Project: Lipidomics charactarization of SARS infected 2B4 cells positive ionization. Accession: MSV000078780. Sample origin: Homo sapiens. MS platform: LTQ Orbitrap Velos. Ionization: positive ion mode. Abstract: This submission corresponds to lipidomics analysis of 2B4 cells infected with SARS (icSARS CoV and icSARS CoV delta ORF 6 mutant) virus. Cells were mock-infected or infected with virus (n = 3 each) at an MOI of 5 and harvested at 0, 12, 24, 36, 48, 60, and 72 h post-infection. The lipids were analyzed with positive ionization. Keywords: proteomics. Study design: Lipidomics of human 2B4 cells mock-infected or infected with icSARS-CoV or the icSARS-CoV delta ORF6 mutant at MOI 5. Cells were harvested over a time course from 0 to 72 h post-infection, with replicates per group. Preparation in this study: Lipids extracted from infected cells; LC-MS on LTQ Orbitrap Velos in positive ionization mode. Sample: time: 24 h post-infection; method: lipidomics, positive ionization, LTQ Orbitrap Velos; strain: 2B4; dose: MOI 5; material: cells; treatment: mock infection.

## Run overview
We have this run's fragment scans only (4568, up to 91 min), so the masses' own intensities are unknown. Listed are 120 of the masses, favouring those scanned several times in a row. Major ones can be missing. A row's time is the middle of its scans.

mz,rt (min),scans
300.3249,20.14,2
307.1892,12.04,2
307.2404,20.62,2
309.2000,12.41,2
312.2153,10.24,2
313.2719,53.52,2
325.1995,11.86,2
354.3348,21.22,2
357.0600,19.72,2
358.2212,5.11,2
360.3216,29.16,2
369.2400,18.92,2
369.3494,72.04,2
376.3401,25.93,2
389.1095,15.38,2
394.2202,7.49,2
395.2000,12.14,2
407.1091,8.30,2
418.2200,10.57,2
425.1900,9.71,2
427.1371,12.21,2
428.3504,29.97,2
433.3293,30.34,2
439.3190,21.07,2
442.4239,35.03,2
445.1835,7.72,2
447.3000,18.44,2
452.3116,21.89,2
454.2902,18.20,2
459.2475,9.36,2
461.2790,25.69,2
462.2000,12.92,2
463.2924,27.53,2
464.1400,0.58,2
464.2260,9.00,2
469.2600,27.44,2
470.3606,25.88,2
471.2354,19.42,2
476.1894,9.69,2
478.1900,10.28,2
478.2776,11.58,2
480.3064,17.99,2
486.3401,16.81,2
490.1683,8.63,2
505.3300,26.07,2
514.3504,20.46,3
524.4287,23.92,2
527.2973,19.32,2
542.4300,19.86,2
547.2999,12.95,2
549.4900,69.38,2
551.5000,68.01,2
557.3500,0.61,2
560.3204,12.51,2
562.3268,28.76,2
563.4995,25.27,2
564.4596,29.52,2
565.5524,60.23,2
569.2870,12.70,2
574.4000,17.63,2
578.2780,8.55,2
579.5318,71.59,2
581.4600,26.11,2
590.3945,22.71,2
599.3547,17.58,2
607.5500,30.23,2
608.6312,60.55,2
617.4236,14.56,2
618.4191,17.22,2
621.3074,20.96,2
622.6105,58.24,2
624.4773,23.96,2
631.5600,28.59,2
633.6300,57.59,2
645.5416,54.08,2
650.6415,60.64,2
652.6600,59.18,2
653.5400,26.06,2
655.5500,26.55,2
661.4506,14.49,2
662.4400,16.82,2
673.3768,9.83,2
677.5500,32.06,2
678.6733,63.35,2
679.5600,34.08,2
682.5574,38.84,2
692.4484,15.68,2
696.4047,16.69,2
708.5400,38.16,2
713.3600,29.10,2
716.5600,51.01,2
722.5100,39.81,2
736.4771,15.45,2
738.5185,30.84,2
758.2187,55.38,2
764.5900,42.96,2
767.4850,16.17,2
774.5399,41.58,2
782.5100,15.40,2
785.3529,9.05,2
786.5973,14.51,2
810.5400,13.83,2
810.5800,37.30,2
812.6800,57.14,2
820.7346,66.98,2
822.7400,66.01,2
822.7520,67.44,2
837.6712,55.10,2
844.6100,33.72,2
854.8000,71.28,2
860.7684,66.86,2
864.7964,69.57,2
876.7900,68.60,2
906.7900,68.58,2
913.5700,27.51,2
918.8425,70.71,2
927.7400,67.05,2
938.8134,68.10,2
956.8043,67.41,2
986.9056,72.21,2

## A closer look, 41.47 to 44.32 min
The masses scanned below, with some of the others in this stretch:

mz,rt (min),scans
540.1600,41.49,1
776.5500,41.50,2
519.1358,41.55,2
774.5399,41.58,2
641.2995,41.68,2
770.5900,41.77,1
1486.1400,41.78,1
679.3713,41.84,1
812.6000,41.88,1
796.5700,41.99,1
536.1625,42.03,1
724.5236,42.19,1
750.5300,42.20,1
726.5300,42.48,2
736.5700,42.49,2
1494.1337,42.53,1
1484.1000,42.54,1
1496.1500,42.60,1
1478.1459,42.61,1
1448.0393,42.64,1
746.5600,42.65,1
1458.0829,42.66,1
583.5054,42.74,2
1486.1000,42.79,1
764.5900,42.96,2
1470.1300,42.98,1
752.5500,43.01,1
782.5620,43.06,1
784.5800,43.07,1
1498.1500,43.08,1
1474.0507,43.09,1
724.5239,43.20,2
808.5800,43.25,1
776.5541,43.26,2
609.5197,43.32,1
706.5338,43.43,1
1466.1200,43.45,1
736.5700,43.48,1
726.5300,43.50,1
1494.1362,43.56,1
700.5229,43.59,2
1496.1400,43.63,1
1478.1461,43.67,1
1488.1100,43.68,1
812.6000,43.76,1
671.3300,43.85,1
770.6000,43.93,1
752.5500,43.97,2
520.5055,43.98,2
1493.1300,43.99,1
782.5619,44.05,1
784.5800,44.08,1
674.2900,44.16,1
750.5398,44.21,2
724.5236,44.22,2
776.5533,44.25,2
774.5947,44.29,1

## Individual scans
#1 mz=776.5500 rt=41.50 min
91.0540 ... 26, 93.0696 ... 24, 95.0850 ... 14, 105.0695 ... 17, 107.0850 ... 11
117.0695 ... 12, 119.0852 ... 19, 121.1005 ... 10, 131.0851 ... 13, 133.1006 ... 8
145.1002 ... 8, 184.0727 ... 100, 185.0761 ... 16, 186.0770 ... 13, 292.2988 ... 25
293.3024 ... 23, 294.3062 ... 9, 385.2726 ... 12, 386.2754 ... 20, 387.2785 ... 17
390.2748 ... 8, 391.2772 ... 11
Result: Fragments with one fitting formula: 119.0852 C9H11+, 105.0695 C8H9+, 95.0850 C7H11+, 93.0696 C7H9+, 91.0540 C7H7+. Often a marker: 91.0540 (benzyl or tropylium); isomers are possible. No confident formula. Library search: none.

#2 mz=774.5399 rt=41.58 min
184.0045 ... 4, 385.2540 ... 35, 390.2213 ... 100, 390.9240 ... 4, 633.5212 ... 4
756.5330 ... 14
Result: The ion is C45H77NO7P+. (p = 0.97) Likely class: Glycerophospholipids. A better scan would help confirm this.

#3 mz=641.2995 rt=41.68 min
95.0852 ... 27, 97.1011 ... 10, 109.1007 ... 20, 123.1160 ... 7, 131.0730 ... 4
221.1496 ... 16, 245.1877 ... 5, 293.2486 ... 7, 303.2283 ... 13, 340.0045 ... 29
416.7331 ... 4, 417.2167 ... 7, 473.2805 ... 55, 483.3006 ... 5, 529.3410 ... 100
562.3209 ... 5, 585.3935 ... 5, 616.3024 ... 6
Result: Fragments with one fitting formula: 123.1160 C9H15+, 109.1007 C8H13+, 97.1011 C7H13+, 95.0852 C7H11+. No confident formula. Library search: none.

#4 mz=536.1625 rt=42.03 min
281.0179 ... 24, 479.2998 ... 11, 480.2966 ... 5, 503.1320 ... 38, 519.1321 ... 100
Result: Likely siloxane background ion. A better scan would help confirm this. (p = 0.93)

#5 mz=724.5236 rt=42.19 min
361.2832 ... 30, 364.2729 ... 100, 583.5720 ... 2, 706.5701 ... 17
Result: Tentative composition C41H75NO7P+. (p = 0.86) Likely class: Glycerophospholipids. A better scan would help confirm this.

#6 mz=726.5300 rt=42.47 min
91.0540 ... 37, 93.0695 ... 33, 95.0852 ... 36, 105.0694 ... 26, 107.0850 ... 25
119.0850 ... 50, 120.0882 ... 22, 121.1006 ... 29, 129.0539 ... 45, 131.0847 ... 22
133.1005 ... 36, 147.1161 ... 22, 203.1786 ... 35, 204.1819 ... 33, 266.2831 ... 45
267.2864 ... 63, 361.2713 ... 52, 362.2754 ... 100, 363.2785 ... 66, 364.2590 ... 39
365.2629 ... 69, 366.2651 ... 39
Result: Fragments with one fitting formula: 133.1005 C10H13+, 129.0539 C6H9O3+, 119.0850 C9H11+, 95.0852 C7H11+, 91.0540 C7H7+. Often a marker: 91.0540 (benzyl or tropylium); isomers are possible. No confident formula. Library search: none.

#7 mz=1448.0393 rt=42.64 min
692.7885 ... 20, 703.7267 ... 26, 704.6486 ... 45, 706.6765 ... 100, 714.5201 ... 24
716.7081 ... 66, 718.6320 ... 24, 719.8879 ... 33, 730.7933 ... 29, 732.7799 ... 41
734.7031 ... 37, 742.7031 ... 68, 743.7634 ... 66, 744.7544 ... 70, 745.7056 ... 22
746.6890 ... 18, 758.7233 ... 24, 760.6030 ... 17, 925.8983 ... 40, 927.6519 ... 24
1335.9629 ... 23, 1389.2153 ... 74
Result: Tentative composition C82H149N2O14P2+. This ion alone may not settle the call. Some main peaks are unassigned, so the spectrum may be mixed.

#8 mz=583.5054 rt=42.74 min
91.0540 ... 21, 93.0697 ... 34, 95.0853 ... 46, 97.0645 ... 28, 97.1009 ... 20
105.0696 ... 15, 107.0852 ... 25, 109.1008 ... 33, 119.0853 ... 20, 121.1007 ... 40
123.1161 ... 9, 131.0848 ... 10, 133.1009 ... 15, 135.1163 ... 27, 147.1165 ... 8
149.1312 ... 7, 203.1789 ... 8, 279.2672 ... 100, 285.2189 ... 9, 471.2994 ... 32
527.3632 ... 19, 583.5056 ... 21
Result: Tentative composition C39H67O3+. (p = 0.51)

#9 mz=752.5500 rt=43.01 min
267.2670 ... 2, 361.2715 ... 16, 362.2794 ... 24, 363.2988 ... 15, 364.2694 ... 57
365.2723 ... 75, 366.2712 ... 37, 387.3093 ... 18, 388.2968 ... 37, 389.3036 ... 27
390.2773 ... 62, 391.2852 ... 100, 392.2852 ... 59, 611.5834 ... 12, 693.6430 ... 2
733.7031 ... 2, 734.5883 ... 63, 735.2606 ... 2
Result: Tentative composition C43H77NO7P+. The selected precursor is its M+2 isotope peak.

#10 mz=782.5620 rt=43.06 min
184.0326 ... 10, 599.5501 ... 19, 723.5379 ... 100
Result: Tentative composition C42H82NNaO8P+. A better scan would help confirm this.

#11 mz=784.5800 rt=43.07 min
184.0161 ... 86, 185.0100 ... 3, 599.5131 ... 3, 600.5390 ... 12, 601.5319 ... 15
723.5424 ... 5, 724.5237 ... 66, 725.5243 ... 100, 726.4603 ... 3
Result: Tentative composition C44H83NO8P+. (p = 0.58)

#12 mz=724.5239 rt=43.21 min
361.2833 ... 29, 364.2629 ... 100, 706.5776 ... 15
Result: Tentative composition C41H75NO7P+. A better scan would help confirm this. (p = 0.82)

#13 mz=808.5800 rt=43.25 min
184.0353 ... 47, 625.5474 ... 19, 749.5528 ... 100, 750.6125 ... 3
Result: Tentative composition C44H84NNaO8P+. A better scan would help confirm this.

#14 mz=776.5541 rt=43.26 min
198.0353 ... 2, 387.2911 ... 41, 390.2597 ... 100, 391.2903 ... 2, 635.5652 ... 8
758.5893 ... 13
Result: The ion is C45H79NO7P+. A better scan would help confirm this.

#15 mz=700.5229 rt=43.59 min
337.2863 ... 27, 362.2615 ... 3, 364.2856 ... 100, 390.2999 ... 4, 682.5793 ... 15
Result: The ion is C39H75NO7P+. A better scan would help confirm this.

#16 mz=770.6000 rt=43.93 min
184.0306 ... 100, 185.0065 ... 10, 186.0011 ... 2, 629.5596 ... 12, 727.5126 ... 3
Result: Tentative composition C44H85NO7P+. A better scan would help confirm this. (p = 0.76)

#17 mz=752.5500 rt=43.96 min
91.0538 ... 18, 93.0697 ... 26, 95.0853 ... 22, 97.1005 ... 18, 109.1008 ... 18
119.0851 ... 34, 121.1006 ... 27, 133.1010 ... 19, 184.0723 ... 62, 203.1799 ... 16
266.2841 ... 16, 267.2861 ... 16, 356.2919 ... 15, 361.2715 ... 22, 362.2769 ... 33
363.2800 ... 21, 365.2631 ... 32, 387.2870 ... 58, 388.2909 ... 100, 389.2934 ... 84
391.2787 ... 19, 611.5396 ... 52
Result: Fragments with one fitting formula: 133.1010 C10H13+, 121.1006 C9H13+, 119.0851 C9H11+, 95.0853 C7H11+, 93.0697 C7H9+. No confident formula. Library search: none.

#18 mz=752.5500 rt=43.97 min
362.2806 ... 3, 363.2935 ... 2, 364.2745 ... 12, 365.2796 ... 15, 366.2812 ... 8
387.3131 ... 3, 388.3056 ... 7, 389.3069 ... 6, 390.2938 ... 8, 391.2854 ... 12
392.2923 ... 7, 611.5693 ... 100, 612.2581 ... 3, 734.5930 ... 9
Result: No confident formula. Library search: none.

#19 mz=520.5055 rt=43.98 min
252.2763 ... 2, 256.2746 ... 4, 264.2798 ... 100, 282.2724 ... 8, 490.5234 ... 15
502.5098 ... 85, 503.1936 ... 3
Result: Likely the lipid Cer 34:1;O2 (C34H67NO3, [M+H-H2O]+). A better scan would help confirm this. (p = 0.71)

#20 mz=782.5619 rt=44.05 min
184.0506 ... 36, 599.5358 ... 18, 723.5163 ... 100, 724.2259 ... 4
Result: Tentative composition C42H82NNaO8P+. A better scan would help confirm this. (p = 0.81)

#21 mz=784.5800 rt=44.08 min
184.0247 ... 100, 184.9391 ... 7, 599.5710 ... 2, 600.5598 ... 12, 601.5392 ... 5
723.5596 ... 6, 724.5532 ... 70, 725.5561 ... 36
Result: Tentative composition C44H83NO8P+. A better scan would help confirm this.

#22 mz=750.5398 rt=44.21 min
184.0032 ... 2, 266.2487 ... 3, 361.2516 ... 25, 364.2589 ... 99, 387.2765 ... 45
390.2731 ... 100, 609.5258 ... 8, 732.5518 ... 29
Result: Fragments: 364.2589 C18H39NO4P+, 361.2516 C26H33O+. The ion is C43H77NO7P+. (p = 0.98) Likely class: Glycerophospholipids.

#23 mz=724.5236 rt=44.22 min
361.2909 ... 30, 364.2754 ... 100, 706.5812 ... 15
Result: The ion is C41H75NO7P+. (p = 0.93) Likely class: Glycerophospholipids. A better scan would help confirm this.

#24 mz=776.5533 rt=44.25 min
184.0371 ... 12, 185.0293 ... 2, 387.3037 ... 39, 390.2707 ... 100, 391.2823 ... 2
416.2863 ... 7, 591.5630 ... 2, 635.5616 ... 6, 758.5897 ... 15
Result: Tentative composition C45H79NO7P+. A better scan would help confirm this.

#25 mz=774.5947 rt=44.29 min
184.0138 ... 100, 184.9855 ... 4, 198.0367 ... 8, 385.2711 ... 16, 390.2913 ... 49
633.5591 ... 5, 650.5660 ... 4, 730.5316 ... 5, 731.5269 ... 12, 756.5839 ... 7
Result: Tentative composition C43H85NO8P+. A better scan would help confirm this.

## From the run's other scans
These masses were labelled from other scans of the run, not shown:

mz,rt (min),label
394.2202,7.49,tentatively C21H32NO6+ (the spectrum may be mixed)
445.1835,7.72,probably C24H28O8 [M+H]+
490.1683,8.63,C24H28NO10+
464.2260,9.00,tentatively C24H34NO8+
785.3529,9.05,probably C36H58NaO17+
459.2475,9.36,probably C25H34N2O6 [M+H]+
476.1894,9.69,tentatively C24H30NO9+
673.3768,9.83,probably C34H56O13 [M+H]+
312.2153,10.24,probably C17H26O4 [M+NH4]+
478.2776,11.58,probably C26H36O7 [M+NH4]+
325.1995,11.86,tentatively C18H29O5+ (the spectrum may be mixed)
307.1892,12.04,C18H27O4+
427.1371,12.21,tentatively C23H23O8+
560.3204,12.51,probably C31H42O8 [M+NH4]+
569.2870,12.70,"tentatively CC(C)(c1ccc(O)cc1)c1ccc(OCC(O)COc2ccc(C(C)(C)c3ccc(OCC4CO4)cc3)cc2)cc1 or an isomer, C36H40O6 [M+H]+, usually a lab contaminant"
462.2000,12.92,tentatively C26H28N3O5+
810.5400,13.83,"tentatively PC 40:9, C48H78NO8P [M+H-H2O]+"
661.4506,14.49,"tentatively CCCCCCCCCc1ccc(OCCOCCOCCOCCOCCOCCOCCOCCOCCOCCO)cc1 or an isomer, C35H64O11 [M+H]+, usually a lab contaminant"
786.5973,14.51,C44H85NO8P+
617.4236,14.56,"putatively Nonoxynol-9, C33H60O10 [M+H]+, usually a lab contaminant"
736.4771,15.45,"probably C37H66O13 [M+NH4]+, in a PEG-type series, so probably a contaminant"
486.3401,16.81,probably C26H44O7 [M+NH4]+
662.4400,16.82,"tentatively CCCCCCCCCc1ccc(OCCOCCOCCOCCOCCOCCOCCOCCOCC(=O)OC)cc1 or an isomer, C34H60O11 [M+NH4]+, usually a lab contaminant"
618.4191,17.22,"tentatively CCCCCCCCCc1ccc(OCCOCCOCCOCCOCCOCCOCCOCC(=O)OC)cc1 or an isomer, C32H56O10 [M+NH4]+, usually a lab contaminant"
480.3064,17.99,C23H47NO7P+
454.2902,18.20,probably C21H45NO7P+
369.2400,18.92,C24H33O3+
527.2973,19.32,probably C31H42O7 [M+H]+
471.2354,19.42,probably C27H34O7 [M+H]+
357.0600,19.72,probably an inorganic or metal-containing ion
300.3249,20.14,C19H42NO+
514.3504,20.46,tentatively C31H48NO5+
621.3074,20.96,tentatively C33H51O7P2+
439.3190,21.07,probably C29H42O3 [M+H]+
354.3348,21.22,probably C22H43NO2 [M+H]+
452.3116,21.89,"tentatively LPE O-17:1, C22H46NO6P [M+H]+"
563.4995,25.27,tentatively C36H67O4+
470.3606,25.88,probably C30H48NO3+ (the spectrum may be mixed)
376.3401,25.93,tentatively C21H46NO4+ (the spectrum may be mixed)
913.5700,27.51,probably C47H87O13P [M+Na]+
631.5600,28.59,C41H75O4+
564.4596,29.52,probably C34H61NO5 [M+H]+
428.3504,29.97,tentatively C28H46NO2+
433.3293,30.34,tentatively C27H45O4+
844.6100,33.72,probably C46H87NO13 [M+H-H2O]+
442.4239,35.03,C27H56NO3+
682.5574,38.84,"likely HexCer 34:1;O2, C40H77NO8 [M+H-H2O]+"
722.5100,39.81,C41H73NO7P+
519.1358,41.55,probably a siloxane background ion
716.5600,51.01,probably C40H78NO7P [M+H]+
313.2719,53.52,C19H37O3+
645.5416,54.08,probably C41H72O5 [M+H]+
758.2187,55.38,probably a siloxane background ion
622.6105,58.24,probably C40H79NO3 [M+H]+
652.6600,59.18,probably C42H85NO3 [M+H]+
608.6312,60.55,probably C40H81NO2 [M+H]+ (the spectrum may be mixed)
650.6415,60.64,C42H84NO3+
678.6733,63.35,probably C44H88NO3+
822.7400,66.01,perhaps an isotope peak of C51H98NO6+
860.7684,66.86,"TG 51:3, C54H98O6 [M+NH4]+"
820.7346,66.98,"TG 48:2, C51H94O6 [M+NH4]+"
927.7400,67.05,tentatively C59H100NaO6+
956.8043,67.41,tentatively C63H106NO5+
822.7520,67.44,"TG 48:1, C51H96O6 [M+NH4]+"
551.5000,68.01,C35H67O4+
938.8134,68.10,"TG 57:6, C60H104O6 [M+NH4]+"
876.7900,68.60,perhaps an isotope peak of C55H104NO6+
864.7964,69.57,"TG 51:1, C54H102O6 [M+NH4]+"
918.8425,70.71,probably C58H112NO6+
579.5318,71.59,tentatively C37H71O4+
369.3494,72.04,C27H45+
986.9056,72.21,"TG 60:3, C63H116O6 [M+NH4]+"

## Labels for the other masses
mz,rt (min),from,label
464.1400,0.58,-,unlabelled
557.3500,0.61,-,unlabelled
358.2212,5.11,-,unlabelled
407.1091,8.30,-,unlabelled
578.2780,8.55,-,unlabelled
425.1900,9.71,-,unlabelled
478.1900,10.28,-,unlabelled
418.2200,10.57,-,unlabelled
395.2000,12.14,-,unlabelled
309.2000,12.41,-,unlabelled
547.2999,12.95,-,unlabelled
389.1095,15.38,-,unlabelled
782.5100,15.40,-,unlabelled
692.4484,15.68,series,"likely an ethoxylated polymer, one of a series 44.026 Da apart in neutral mass"
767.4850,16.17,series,"likely an ethoxylated polymer, one of a series 44.026 Da apart in neutral mass"
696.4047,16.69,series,"likely an ethoxylated polymer, one of a series 44.026 Da apart in neutral mass"
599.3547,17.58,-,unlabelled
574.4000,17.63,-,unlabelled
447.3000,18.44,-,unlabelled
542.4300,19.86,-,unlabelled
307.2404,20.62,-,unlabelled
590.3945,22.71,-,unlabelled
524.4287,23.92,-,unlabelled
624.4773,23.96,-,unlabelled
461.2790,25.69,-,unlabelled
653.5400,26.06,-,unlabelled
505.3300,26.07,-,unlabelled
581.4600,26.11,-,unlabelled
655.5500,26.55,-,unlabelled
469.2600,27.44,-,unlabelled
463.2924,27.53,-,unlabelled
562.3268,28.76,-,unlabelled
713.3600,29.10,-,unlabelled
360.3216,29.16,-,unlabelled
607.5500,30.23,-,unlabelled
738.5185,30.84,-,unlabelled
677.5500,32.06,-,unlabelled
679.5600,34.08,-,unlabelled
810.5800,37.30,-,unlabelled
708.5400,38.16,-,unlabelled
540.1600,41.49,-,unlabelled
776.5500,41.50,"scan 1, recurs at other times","unlabelled (perhaps background, or a peak's tail)"
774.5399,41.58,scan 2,probably C45H77NO7P+
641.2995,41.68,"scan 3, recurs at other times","unlabelled (perhaps background, or a peak's tail)"
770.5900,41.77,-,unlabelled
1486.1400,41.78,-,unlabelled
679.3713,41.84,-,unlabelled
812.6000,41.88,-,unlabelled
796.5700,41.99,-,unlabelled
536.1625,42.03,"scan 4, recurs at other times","probably a siloxane background ion (perhaps background, or a peak's tail)"
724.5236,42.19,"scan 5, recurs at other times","tentatively C41H75NO7P+ (perhaps background, or a peak's tail)"
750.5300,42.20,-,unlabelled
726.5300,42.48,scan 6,unlabelled
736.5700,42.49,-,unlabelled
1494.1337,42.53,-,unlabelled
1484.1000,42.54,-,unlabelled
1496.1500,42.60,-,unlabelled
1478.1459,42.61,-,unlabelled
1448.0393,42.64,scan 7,tentatively C82H149N2O14P2+ (the spectrum may be mixed)
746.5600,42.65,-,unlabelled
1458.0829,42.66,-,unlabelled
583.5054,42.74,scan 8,tentatively C39H67O3+
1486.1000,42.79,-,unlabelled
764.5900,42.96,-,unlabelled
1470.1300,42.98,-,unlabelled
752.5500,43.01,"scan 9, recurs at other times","perhaps an isotope peak of C43H77NO7P+ (perhaps background, or a peak's tail)"
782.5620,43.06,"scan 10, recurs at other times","tentatively C42H82NNaO8P+ (perhaps background, or a peak's tail)"
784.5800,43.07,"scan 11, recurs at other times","tentatively C44H83NO8P+ (perhaps background, or a peak's tail)"
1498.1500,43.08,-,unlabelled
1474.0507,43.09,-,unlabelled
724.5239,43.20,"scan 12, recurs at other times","tentatively C41H75NO7P+ (perhaps background, or a peak's tail)"
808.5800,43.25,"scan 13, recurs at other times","tentatively C44H84NNaO8P+ (perhaps background, or a peak's tail)"
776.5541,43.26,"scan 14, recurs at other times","probably C45H79NO7P+ (perhaps background, or a peak's tail)"
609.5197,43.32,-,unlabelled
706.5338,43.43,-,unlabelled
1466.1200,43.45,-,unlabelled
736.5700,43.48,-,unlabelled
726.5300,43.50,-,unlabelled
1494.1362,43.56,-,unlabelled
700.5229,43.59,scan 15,probably C39H75NO7P+
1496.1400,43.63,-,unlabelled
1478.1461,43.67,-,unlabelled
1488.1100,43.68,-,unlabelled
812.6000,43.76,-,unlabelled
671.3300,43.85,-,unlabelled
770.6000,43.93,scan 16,tentatively C44H85NO7P+
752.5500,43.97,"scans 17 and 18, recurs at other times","unlabelled (perhaps background, or a peak's tail)"
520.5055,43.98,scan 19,"likely Cer 34:1;O2, C34H67NO3 [M+H-H2O]+"
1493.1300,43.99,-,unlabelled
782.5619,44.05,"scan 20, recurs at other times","tentatively C42H82NNaO8P+ (perhaps background, or a peak's tail)"
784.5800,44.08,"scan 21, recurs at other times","tentatively C44H83NO8P+ (perhaps background, or a peak's tail)"
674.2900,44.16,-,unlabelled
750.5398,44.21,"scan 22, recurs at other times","C43H77NO7P+ (perhaps background, or a peak's tail)"
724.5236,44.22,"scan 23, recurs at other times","probably C41H75NO7P+ (perhaps background, or a peak's tail)"
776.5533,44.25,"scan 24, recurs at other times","tentatively C45H79NO7P+ (perhaps background, or a peak's tail)"
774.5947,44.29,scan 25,tentatively C43H85NO8P+
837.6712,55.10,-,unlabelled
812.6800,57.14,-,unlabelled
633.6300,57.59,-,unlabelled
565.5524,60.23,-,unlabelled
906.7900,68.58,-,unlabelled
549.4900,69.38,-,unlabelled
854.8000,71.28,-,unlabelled